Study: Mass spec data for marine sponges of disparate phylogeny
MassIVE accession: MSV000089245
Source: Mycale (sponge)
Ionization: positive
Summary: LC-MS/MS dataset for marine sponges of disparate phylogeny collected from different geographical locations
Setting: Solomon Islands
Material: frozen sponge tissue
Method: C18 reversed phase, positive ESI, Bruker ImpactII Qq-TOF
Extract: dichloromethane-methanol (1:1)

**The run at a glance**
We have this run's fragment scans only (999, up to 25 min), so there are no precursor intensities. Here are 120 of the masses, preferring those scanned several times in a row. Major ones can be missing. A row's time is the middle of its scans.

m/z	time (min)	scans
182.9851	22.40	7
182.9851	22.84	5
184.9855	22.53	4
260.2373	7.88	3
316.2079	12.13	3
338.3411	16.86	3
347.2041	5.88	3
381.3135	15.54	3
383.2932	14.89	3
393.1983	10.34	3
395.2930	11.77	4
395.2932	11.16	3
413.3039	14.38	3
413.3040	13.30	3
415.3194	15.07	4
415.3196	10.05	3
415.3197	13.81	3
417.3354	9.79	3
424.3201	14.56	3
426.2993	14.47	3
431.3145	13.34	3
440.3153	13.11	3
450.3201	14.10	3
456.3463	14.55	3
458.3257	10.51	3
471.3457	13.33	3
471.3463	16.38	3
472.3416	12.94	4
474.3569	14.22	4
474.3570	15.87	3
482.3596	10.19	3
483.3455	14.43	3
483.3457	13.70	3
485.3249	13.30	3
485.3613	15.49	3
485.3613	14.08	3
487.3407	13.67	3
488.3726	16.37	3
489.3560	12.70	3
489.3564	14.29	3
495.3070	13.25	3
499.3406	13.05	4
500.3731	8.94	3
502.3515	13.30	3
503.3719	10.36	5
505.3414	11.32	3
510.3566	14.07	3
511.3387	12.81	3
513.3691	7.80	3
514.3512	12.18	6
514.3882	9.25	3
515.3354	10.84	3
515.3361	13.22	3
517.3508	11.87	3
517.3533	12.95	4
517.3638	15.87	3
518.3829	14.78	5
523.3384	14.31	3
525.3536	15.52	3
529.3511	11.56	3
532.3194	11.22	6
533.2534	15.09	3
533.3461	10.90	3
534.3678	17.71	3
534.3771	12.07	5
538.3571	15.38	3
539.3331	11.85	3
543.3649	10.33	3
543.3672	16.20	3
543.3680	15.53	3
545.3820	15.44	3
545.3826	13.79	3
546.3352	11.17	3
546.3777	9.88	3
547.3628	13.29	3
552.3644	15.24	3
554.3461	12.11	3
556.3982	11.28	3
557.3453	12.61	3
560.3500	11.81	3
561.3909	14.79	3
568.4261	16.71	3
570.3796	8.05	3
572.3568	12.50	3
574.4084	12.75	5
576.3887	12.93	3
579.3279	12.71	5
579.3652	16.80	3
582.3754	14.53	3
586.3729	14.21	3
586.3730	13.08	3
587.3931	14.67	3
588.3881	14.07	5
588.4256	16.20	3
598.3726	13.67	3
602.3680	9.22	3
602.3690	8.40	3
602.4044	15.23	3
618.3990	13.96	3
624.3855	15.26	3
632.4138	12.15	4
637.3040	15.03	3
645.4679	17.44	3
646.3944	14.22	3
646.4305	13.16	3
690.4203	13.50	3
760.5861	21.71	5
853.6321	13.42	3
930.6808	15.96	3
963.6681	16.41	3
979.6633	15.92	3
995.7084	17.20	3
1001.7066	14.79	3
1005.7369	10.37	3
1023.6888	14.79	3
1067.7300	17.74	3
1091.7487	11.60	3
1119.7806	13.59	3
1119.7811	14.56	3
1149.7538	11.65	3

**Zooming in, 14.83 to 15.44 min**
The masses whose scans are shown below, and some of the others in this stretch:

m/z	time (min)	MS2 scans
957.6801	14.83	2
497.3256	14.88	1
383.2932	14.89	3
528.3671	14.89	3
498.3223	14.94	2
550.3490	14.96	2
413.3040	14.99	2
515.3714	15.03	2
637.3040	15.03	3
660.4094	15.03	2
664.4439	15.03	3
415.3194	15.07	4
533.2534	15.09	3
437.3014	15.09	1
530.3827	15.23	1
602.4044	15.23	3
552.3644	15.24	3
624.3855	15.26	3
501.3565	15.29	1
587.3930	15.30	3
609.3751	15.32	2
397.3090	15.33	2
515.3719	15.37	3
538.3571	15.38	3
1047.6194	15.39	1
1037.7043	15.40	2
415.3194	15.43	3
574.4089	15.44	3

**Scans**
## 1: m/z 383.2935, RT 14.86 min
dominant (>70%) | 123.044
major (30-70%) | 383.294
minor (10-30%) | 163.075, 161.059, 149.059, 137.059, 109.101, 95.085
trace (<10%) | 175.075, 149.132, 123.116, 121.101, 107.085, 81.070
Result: Likely formula C26H38O2 ([M+H]+, ion C26H39O2+). Estimated probability 0.95. Likely class: Prenol lipids.
Assigned peaks: 81.070 C6H9+; 95.085 C7H11+; 107.085 C8H11+; 109.101 C8H13+; 123.044 C7H7O2+; 137.059 C8H9O2+; 149.059 C9H9O2+; 149.132 C11H17+; 161.059 C10H9O2+; 163.075 C10H11O2+; 175.075 C11H11O2+; 383.294 C26H39O2+ precursor
Possible structures for C26H38O2 [M+H]+ (probability): desmethyl tocotrienol, CC(C)=CCCC(C)=CCCC(C)=CCCC1(C)CCc2cc(O)ccc2O1: 0.12; CC(C)=CCCC(C)=CCCC(C)=CCCC1(C)CCc2cccc(O)c2O1: 0.05; CC(C)=CCCC(C)=CCC(Cc1cc(O)ccc1O)=C(C)CCC=C(C)C: 0.05; CC(C)=CCCC(C)=CCCC(C)=CCCC(C)=CCc1ccc(O)c(O)c1: 0.03; not listed: 0.75

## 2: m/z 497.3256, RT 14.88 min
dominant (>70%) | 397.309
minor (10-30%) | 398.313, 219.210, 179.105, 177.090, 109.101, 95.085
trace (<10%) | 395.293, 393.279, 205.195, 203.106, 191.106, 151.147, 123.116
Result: Ion formula probably C31H45O5+. Estimated probability 0.60.
Assigned peaks: 95.085 C7H11+; 109.101 C8H13+; 177.090 C11H13O2+; 179.105 C11H15O2+; 191.106 C12H15O2+; 203.106 C13H15O2+; 219.210 C16H27+; 393.279 C27H37O2+; 395.293 C27H39O2+; 397.309 C27H41O2+

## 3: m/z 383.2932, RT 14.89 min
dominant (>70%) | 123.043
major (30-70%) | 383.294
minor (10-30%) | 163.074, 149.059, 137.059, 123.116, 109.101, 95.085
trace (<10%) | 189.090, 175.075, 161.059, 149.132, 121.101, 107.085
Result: Likely formula C26H38O2 ([M+H]+, ion C26H39O2+). Estimated probability 0.95. Likely class: Prenol lipids.
Assigned peaks: 95.085 C7H11+; 107.085 C8H11+; 109.101 C8H13+; 123.043 C7H7O2+; 137.059 C8H9O2+; 149.059 C9H9O2+; 149.132 C11H17+; 161.059 C10H9O2+; 163.074 C10H11O2+; 175.075 C11H11O2+; 189.090 C12H13O2+; 383.294 C26H39O2+ precursor
Possible structures for C26H38O2 [M+H]+ (probability): desmethyl tocotrienol, CC(C)=CCCC(C)=CCCC(C)=CCCC1(C)CCc2cc(O)ccc2O1: 0.12; CC(C)=CCCC(C)=CCCC(C)=CCCC1(C)CCc2cccc(O)c2O1: 0.05; CC(C)=CCCC(C)=CCC(Cc1cc(O)ccc1O)=C(C)CCC=C(C)C: 0.05; CC(C)=CCCC(C)=CCCC(C)=CCCC(C)=CCc1ccc(O)c(O)c1: 0.03; not listed: 0.75

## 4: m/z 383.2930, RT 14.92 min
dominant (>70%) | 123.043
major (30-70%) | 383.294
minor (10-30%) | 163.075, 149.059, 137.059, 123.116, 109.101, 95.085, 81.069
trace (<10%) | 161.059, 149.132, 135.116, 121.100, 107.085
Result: Likely formula C26H38O2 ([M+H]+, ion C26H39O2+). Estimated probability 0.95.
Assigned peaks: 81.069 C6H9+; 95.085 C7H11+; 107.085 C8H11+; 109.101 C8H13+; 123.043 C7H7O2+; 137.059 C8H9O2+; 149.059 C9H9O2+; 149.132 C11H17+; 161.059 C10H9O2+; 163.075 C10H11O2+; 383.294 C26H39O2+ precursor
Possible structures for C26H38O2 [M+H]+ (probability): desmethyl tocotrienol, CC(C)=CCCC(C)=CCCC(C)=CCCC1(C)CCc2cc(O)ccc2O1: 0.12; CC(C)=CCCC(C)=CCCC(C)=CCCC1(C)CCc2cccc(O)c2O1: 0.05; CC(C)=CCCC(C)=CCC(Cc1cc(O)ccc1O)=C(C)CCC=C(C)C: 0.05; CC(C)=CCCC(C)=CCCC(C)=CCCC(C)=CCc1ccc(O)c(O)c1: 0.03; not listed: 0.75

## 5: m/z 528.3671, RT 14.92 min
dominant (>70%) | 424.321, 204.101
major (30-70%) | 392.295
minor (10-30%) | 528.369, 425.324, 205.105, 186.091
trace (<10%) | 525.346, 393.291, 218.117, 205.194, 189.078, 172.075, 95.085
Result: Likely formula C32H49NO5 ([M+H]+, ion C32H50NO5+). Estimated probability 0.82.
Assigned peaks: 95.085 C7H11+; 172.075 C11H10NO+; 186.091 C12H12NO+; 204.101 C12H14NO2+; 218.117 C13H16NO2+; 392.295 C27H38NO+; 424.321 C28H42NO2+; 528.369 C32H50NO5+ precursor

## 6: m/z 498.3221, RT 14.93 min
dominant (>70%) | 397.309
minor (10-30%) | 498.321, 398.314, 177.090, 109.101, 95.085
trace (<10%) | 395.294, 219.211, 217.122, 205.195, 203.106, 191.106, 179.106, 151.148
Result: Small ions: 109.101 C8H13+, 95.085 C7H11+. Ranked ion formulas (unconfirmed): C30H44NO5+, score 0.46.

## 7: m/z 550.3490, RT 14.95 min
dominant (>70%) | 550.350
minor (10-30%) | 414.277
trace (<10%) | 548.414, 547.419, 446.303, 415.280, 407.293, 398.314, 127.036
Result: Likely formula C32H49NO5 ([M+Na]+, ion C32H49NNaO5+). This ion alone may not settle the call. Estimated probability 0.77.
Assigned peaks: 127.036 C4H8NaO3+; 550.350 C32H49NNaO5+ precursor

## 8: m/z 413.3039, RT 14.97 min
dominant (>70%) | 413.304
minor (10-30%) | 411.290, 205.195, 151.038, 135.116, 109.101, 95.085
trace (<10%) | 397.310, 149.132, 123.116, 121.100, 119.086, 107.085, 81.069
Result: The ion is C27H41O3+. Estimated probability 0.94.
Assigned peaks: 81.069 C6H9+; 95.085 C7H11+; 107.085 C8H11+; 109.101 C8H13+; 119.086 C9H11+; 149.132 C11H17+; 151.038 C8H7O3+; 413.304 C27H41O3+ precursor

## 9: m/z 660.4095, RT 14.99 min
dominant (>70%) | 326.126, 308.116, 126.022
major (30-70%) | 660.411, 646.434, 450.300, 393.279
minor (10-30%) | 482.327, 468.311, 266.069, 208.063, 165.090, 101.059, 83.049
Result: No confident match or formula.

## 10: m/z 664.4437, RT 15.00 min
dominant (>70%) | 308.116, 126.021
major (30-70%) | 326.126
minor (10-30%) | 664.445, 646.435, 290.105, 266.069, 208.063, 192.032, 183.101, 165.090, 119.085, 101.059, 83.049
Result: Precursor loses H2O to 646.435. Ranked ion formulas (unconfirmed): C34H66NO9S+, score 0.13.

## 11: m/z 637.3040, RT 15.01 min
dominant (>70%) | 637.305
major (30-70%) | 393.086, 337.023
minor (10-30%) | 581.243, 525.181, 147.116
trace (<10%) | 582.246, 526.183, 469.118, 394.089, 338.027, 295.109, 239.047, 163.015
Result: Ion formula probably C33H51O8P2+. Estimated probability 0.58.
Assigned peaks: 147.116 C11H15+; 163.015 C5H8O4P+; 393.086 C15H23O8P2+; 469.118 C21H27O8P2+; 525.181 C25H35O8P2+; 581.243 C29H43O8P2+ (loss of C4H8); 637.305 C33H51O8P2+ precursor
Possible structures for C33H50O8P2 [M+H]+ (probability): CC(C)(C)c1ccc(OP2(=O)OCC3(CO2)COP(=O)(Oc2ccc(C(C)(C)C)cc2C(C)(C)C)OC3)c(C(C)(C)C)c1: 0.47; not listed: 0.53

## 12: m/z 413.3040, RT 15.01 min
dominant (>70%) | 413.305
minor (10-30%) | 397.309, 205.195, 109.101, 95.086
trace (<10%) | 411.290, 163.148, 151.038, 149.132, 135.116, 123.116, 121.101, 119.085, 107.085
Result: The ion is C27H41O3+. Estimated probability 1.00.
Assigned peaks: 95.086 C7H11+; 107.085 C8H11+; 109.101 C8H13+; 119.085 C9H11+; 149.132 C11H17+; 151.038 C8H7O3+; 163.148 C12H19+; 413.305 C27H41O3+ precursor

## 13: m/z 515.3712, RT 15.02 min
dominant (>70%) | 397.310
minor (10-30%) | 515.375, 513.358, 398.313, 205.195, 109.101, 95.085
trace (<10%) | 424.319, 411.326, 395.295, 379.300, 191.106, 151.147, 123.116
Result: Likely formula C32H50O5 ([M+H]+, ion C32H51O5+). Estimated probability 0.88.
Assigned peaks: 95.085 C7H11+; 109.101 C8H13+; 191.106 C12H15O2+; 379.300 C27H39O+; 395.295 C27H39O2+; 397.310 C27H41O2+; 411.326 C28H43O2+; 515.375 C32H51O5+ precursor
Possible structures (probability): CCC(O)CC(=O)OC1CC2C3(C)CCCC(C)(CC)C3CCC2(C)C2CCC3=C(C(=O)OC3C)C12C as [M+H]+: 0.11; CCC(O)CC(=O)OC1CC2C3(C)CCC4C(C)(CC)CCCC4(C)C3CC(O)C2(C)C(C=O)C1C(C)=O as [M+H-H2O]+: 0.06; CCC(O)CC(=O)OC1CC2C3(C)CCCC(C)(CC)C3CCC2(C)C2CC=C(C(C)=O)C(C=O)C12C as [M+H]+: 0.04; not listed: 0.79

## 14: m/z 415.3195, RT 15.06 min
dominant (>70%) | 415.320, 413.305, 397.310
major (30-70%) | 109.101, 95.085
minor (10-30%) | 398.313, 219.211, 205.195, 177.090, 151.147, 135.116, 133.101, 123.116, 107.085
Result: The ion is C27H43O3+. Possibly formed in the source. Estimated probability 1.00.
Assigned peaks: 95.085 C7H11+; 107.085 C8H11+; 109.101 C8H13+; 133.101 C10H13+; 177.090 C11H13O2+; 219.211 C16H27+; 397.310 C27H41O2+ (loss of H2O); 415.320 C27H43O3+ precursor

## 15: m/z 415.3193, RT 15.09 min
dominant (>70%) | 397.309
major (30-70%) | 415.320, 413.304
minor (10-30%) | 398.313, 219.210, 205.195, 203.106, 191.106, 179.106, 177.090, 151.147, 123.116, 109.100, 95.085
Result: Likely formula C27H42O3 ([M+H]+, ion C27H43O3+). Estimated probability 0.73.
Assigned peaks: 95.085 C7H11+; 109.100 C8H13+; 177.090 C11H13O2+; 179.106 C11H15O2+; 191.106 C12H15O2+; 203.106 C13H15O2+; 219.210 C16H27+; 397.309 C27H41O2+ (loss of H2O); 415.320 C27H43O3+ precursor
Possible structures for C27H42O3 [M+H]+ (probability): CCC1(C)CCCC2(C)C1CCC1(C)C2CC(O)C2(C)C3=C(CCC12)C(C)OC3=O: 0.31; CCC12CCCC(C)(C)C1CCC1(C)C2CC(O)C2(C)C3=C(CCC12)C(C)OC3=O: 0.04; CCC1(C)CCCC2(C)C1CCC1(C)C2CC(O)C2(C)C3=C(CCC12)C(=O)CC3O: 0.03; CCC1(C)CCCC2(C)C1CCC1(C)C3CC(O)C4=C(C(=O)OC4C)C3(C)CCC21: 0.03; not listed: 0.59

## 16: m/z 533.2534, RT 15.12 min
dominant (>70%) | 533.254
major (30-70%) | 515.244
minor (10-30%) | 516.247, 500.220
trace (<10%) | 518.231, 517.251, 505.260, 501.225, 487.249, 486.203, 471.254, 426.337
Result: Ion formula probably C33H33N4O3+. Estimated probability 0.60.
Assigned peaks: 471.254 C32H31N4+ (loss of CH2O3); 487.249 C32H31N4O+ (loss of CH2O2); 505.260 C32H33N4O2+ (loss of CO); 515.244 C33H31N4O2+ (loss of H2O); 533.254 C33H33N4O3+ precursor

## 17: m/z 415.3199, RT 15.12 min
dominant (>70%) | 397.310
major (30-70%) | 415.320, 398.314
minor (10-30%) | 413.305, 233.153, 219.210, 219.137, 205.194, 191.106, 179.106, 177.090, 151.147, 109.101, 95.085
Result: Likely formula C27H42O3 ([M+H]+, ion C27H43O3+). Estimated probability 0.84.
Assigned peaks: 95.085 C7H11+; 109.101 C8H13+; 177.090 C11H13O2+; 179.106 C11H15O2+; 191.106 C12H15O2+; 219.137 C14H19O2+; 219.210 C16H27+; 233.153 C15H21O2+; 397.310 C27H41O2+ (loss of H2O); 415.320 C27H43O3+ precursor
Possible structures for C27H42O3 [M+H]+ (probability): CCC1(C)CCCC2(C)C1CCC1(C)C2CC(O)C2(C)C3=C(CCC12)C(C)OC3=O: 0.19; CCC12CCCC(C)(C)C1CCC1(C)C2CC(O)C2(C)C3=C(CCC12)C(C)OC3=O: 0.03; not listed: 0.78

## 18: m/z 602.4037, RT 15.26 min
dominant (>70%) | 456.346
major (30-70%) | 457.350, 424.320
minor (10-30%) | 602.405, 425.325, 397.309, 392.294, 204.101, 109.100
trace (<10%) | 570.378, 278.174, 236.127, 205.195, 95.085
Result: Ion formula probably C35H56NO7+. Estimated probability 0.65.
Assigned peaks: 95.085 C7H11+; 109.100 C8H13+; 204.101 C12H14NO2+; 236.127 C13H18NO3+; 278.174 C16H24NO3+; 392.294 C27H38NO+; 397.309 C27H41O2+; 424.320 C28H42NO2+; 456.346 C29H46NO3+; 570.378 C34H52NO6+ (loss of CH4O); 602.405 C35H56NO7+ precursor

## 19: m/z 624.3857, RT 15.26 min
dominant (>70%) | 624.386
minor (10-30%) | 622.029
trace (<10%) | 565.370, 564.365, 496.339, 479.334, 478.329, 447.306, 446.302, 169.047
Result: Precursor loses C2H4O2 to 564.365, C6H10O4 to 478.329.

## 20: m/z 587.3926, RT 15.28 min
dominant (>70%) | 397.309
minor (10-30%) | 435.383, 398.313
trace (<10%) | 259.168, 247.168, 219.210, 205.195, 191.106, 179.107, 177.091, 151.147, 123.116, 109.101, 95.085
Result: Likely formula C35H54O7 ([M+H]+, ion C35H55O7+). Estimated probability 0.85.
Assigned peaks: 95.085 C7H11+; 109.101 C8H13+; 177.091 C11H13O2+; 179.107 C11H15O2+; 191.106 C12H15O2+; 219.210 C16H27+; 247.168 C16H23O2+; 259.168 C17H23O2+; 397.309 C27H41O2+; 435.383 C28H51O3+

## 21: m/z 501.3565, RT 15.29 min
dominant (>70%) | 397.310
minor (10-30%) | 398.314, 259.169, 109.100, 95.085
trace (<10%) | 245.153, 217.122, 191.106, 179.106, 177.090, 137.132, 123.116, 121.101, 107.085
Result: Tentatively CCC1(C)CCCC2(C)C1CCC1(C)C2CC(OC(=O)CC(C)O)C2(C)C3=C(CCC12)C(C)OC3=O or a related isomer (C31H48O5, [M+H]+). Estimated probability 0.52. Likely class: Prenol lipids.
Assigned peaks: 95.085 C7H11+; 107.085 C8H11+; 109.100 C8H13+; 177.090 C11H13O2+; 179.106 C11H15O2+; 191.106 C12H15O2+; 217.122 C14H17O2+; 245.153 C16H21O2+; 259.169 C17H23O2+; 397.310 C27H41O2+
Possible structures for C31H48O5 [M+H]+ (probability): CCC1(C)CCCC2(C)C1CCC1(C)C2CC(OC(=O)CC(C)O)C2(C)C3=C(CCC12)C(C)OC3=O: 0.23; not listed: 0.77

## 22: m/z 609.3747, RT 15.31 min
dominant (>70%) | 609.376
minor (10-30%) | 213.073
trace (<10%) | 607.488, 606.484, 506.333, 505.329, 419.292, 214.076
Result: Elutes with scan 20, and the two masses fit one molecule, C35H54O7, as [M+H]+ there and [M+Na]+ here. The ion is then C35H54NaO7+.
Assigned peaks: 213.073 C8H14NaO5+; 609.376 C35H54NaO7+ precursor
Possible structures for C35H54O7 [M+Na]+ (probability): CCC1(C)CCCC2(C)C1CCC1(C)C2CC(OC(=O)CC(C)OC(=O)CC(C)O)C2(C)C(C=O)C(C(C)=O)=CCC12 (in silico): 0.15; not listed: 0.85

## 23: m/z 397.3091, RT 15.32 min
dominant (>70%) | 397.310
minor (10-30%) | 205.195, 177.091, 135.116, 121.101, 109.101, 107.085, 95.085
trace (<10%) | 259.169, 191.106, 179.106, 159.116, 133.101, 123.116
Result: The ion is C27H41O2+. Estimated probability 1.00. Likely class: Prenol lipids.
Assigned peaks: 95.085 C7H11+; 107.085 C8H11+; 109.101 C8H13+; 133.101 C10H13+; 159.116 C12H15+; 177.091 C11H13O2+; 179.106 C11H15O2+; 191.106 C12H15O2+; 259.169 C17H23O2+; 397.310 C27H41O2+ precursor

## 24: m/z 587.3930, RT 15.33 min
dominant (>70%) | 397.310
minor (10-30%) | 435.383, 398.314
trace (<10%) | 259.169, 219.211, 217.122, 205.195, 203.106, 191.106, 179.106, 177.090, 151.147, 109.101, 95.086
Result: Likely formula C35H54O7 ([M+H]+, ion C35H55O7+). Estimated probability 0.85.
Assigned peaks: 95.086 C7H11+; 109.101 C8H13+; 177.090 C11H13O2+; 179.106 C11H15O2+; 191.106 C12H15O2+; 203.106 C13H15O2+; 217.122 C14H17O2+; 219.211 C16H27+; 259.169 C17H23O2+; 397.310 C27H41O2+; 435.383 C28H51O3+

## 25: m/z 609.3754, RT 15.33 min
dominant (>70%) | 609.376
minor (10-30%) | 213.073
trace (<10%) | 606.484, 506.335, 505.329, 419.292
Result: Appears at about the same time as scan 20, and together they fit one molecule, C35H54O7, as [M+H]+ there and [M+Na]+ here. The ion is then C35H54NaO7+.
Assigned peaks: 213.073 C8H14NaO5+; 609.376 C35H54NaO7+ precursor
Possible structures for C35H54O7 [M+Na]+ (probability): CCC1(C)CCCC2(C)C1CCC1(C)C2CC(OC(=O)CC(C)OC(=O)CC(C)O)C2(C)C(C=O)C(C(C)=O)=CCC12 (in silico): 0.15; not listed: 0.85

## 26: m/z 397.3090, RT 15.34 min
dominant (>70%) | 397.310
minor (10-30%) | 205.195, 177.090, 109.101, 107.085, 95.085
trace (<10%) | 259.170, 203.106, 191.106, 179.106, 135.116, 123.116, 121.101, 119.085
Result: The ion is C27H41O2+. Estimated probability 1.00. Likely class: Prenol lipids.
Assigned peaks: 95.085 C7H11+; 107.085 C8H11+; 109.101 C8H13+; 119.085 C9H11+; 177.090 C11H13O2+; 179.106 C11H15O2+; 191.106 C12H15O2+; 203.106 C13H15O2+; 259.170 C17H23O2+; 397.310 C27H41O2+ precursor

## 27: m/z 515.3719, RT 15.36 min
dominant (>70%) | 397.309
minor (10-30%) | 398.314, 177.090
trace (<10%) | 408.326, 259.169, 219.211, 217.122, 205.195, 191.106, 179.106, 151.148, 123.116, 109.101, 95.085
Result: Tentatively CCC(O)CC(=O)OC1CC2C3(C)CCCC(C)(CC)C3CCC2(C)C2CCC3=C(C(=O)OC3C)C12C or a related isomer (C32H50O5, [M+H]+). Estimated probability 0.51. Likely class: Prenol lipids.
Assigned peaks: 95.085 C7H11+; 109.101 C8H13+; 177.090 C11H13O2+; 179.106 C11H15O2+; 191.106 C12H15O2+; 217.122 C14H17O2+; 219.211 C16H27+; 259.169 C17H23O2+; 397.309 C27H41O2+
Possible structures for C32H50O5 [M+H]+ (probability): CCC(O)CC(=O)OC1CC2C3(C)CCCC(C)(CC)C3CCC2(C)C2CCC3=C(C(=O)OC3C)C12C: 0.26; not listed: 0.74

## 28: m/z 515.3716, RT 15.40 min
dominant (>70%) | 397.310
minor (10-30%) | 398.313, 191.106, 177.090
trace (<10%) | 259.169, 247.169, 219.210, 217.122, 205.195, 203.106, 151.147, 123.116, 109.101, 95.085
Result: Tentatively CCC(O)CC(=O)OC1CC2C3(C)CCCC(C)(CC)C3CCC2(C)C2CCC3=C(C(=O)OC3C)C12C or a related isomer (C32H50O5, [M+H]+). Estimated probability 0.51.
Assigned peaks: 95.085 C7H11+; 109.101 C8H13+; 177.090 C11H13O2+; 191.106 C12H15O2+; 203.106 C13H15O2+; 217.122 C14H17O2+; 219.210 C16H27+; 247.169 C16H23O2+; 259.169 C17H23O2+; 397.310 C27H41O2+
Possible structures for C32H50O5 [M+H]+ (probability): CCC(O)CC(=O)OC1CC2C3(C)CCCC(C)(CC)C3CCC2(C)C2CCC3=C(C(=O)OC3C)C12C: 0.26; not listed: 0.74

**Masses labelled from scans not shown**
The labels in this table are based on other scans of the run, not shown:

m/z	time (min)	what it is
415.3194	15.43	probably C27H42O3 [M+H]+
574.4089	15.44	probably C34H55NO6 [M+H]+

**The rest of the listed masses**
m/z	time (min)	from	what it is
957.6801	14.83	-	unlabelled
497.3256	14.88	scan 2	tentatively C31H45O5+
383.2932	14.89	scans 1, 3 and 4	probably C26H38O2 [M+H]+
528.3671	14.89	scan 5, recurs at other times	probably C32H49NO5 [M+H]+ (perhaps background, or a peak's tail)
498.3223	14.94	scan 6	unlabelled
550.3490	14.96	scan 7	probably C32H49NO5 [M+Na]+
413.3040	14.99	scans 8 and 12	C27H41O3+
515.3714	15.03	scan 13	probably C32H50O5 [M+H]+
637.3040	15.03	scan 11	tentatively C33H51O8P2+
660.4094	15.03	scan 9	unlabelled
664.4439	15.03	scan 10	unlabelled
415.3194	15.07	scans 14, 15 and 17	probably C27H42O3 [M+H]+
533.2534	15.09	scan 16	tentatively C33H33N4O3+
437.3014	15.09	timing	probably [M+Na]+ of the molecule that gives 415.3194 (C27H42O3)
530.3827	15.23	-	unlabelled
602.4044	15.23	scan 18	tentatively C35H56NO7+
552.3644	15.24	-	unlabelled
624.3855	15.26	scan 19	unlabelled
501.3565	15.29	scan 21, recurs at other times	tentatively CCC1(C)CCCC2(C)C1CCC1(C)C2CC(OC(=O)CC(C)O)C2(C)C3=C(CCC12)C(C)OC3=O or an isomer, C31H48O5 [M+H]+ (perhaps background, or a peak's tail)
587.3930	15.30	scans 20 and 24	probably C35H54O7 [M+H]+
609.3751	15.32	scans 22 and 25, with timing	probably [M+Na]+ of the molecule that gives 587.3930 (C35H54O7)
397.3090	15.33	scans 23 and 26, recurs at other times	C27H41O2+ (perhaps background, or a peak's tail)
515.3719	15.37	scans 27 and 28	tentatively CCC(O)CC(=O)OC1CC2C3(C)CCCC(C)(CC)C3CCC2(C)C2CCC3=C(C(=O)OC3C)C12C or an isomer, C32H50O5 [M+H]+
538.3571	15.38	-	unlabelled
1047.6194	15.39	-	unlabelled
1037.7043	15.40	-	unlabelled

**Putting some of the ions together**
- At 15.07 min, 2 masses probably come from one molecule, C27H42O3: 415.3194 [M+H]+ and 437.3014 [M+Na]+.
- At 15.30 min, 2 masses probably come from one molecule, C35H54O7: 587.3930 [M+H]+ and 609.3751 [M+Na]+.